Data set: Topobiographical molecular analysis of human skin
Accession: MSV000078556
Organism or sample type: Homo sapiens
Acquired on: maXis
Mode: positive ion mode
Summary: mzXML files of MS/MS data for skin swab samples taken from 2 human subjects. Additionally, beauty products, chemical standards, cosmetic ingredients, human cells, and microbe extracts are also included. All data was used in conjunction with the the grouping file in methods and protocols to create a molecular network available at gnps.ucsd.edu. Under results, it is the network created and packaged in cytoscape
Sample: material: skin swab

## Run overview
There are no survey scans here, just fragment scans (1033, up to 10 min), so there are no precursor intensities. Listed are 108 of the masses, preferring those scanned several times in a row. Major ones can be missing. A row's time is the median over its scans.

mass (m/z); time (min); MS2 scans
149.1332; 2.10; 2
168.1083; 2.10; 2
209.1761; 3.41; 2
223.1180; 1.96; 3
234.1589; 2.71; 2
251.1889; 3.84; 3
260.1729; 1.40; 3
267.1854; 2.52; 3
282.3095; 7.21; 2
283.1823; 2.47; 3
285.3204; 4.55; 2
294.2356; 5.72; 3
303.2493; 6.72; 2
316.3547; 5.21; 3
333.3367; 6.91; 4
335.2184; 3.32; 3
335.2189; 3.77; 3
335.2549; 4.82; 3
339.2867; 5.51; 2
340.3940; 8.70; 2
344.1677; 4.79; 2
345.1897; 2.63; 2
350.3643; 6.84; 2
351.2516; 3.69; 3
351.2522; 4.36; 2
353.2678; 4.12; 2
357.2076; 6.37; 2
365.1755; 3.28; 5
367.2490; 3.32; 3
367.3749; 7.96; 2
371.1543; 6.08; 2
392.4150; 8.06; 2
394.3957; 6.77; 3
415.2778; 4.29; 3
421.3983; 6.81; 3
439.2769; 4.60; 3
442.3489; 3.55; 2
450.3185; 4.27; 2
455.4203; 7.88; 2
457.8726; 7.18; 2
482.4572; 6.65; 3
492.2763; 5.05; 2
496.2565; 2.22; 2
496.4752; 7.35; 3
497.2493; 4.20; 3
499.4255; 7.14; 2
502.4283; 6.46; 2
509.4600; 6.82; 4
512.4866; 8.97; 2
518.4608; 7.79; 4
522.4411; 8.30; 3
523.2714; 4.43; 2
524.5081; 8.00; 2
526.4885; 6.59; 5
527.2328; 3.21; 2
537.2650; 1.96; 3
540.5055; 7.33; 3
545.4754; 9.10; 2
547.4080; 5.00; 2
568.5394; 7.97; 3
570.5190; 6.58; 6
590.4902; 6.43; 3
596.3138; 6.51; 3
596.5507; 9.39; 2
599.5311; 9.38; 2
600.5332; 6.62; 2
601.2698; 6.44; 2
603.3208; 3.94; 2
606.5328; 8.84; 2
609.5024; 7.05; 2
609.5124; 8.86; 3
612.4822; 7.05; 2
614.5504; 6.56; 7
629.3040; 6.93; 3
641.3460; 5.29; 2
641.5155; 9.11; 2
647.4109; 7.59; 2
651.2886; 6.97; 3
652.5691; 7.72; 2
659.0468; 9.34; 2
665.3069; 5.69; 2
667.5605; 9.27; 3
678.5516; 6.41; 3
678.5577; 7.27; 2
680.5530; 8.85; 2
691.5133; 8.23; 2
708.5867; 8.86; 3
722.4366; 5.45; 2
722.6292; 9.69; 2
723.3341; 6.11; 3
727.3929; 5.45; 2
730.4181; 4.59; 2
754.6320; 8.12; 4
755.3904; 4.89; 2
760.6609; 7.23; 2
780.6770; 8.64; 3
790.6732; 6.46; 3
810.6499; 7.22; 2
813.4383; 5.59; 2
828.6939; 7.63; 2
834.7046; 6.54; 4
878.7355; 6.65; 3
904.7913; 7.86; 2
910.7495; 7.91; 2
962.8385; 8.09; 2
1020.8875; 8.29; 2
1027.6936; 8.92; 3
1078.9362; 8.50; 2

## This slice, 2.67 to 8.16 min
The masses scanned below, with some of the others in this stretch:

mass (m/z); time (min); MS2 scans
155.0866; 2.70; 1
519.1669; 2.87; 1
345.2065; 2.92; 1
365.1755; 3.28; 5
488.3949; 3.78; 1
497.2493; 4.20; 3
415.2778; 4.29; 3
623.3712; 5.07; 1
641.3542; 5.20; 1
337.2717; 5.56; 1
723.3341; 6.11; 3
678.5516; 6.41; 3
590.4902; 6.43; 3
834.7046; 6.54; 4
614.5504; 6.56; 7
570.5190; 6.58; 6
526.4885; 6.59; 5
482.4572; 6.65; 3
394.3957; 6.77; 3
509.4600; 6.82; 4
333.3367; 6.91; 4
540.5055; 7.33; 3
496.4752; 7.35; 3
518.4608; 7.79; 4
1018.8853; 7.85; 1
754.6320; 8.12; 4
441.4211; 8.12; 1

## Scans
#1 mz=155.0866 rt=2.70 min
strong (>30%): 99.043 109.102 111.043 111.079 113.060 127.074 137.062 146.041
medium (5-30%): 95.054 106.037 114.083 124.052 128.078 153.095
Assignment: Tentative composition C12H11+. May be an in-source fragment.

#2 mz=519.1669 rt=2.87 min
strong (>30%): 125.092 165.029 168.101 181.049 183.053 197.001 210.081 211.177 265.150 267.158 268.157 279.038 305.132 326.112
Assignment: Tentative composition C20H32NaO14+. Another ion of the same compound would help confirm this. (p = 0.53).
Peak assignments: 125.092 C6H14NaO+ | 181.049 C9H9O4+ | 267.158 C15H23O4+ | 305.132 C15H22NaO5+

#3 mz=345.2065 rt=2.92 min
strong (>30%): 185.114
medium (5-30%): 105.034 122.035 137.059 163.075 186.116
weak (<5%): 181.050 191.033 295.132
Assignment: Tentative composition C21H29O4+. Another ion of the same compound would help confirm this. (p = 0.61).
Peak assignments: 105.034 C7H5O+ | 137.059 C8H9O2+ | 163.075 C10H11O2+ (C11H18O2 lost) | 181.050 C9H9O4+ (C12H20 lost) | 185.114 C10H17O3+ (C11H12O lost)

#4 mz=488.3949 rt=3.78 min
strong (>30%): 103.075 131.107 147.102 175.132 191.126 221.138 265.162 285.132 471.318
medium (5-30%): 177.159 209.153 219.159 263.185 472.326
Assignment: Tentative composition C27H54NO6+.

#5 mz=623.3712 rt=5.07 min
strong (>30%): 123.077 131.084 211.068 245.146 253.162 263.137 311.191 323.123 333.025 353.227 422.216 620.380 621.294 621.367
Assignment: Tentative composition C29H55N2O12+. Another ion of the same compound would help confirm this. (p = 0.53).
Peak assignments: 123.077 C3H11N2O3+ | 131.084 C10H11+ | 245.146 C11H21N2O4+ | 253.162 C11H25O6+ | 263.137 C14H19N2O3+

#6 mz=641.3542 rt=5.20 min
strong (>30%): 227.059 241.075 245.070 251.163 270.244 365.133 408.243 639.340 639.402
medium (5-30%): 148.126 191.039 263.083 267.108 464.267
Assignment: Tentative composition C33H53O12+. Another ion of the same compound would help confirm this.

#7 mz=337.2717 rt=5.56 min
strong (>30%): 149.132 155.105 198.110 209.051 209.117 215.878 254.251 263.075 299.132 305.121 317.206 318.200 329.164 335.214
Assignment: Tentative composition C19H38NaO3+. Another ion of the same compound would help confirm this.

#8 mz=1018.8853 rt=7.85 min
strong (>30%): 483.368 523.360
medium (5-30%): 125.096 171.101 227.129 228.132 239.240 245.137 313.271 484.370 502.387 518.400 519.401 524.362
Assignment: Tentative composition C66H116NO6+. Much of the strong signal is not assigned to this ion.

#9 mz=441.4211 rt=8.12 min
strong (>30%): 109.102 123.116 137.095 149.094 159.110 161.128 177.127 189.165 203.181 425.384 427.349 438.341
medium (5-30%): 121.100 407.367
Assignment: Tentative composition C30H53N2+.

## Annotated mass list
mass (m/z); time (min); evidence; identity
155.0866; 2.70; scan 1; tentatively C12H11+
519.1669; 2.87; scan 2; tentatively C20H32NaO14+
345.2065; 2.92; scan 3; tentatively C21H29O4+
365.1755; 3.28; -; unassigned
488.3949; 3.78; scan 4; tentatively C27H54NO6+
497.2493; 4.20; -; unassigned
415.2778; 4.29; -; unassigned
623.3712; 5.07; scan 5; tentatively C29H55N2O12+
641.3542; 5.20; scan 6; tentatively C33H53O12+
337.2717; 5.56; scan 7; tentatively C19H38NaO3+
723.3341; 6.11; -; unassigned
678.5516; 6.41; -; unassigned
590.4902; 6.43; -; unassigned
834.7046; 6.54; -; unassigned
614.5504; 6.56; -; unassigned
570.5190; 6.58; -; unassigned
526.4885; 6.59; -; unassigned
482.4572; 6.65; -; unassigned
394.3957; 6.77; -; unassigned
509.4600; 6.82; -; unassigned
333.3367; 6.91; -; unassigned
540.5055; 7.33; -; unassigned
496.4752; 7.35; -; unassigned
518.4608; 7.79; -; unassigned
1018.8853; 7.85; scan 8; tentatively C66H116NO6+ (the spectrum may be mixed)
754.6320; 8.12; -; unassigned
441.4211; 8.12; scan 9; tentatively C30H53N2+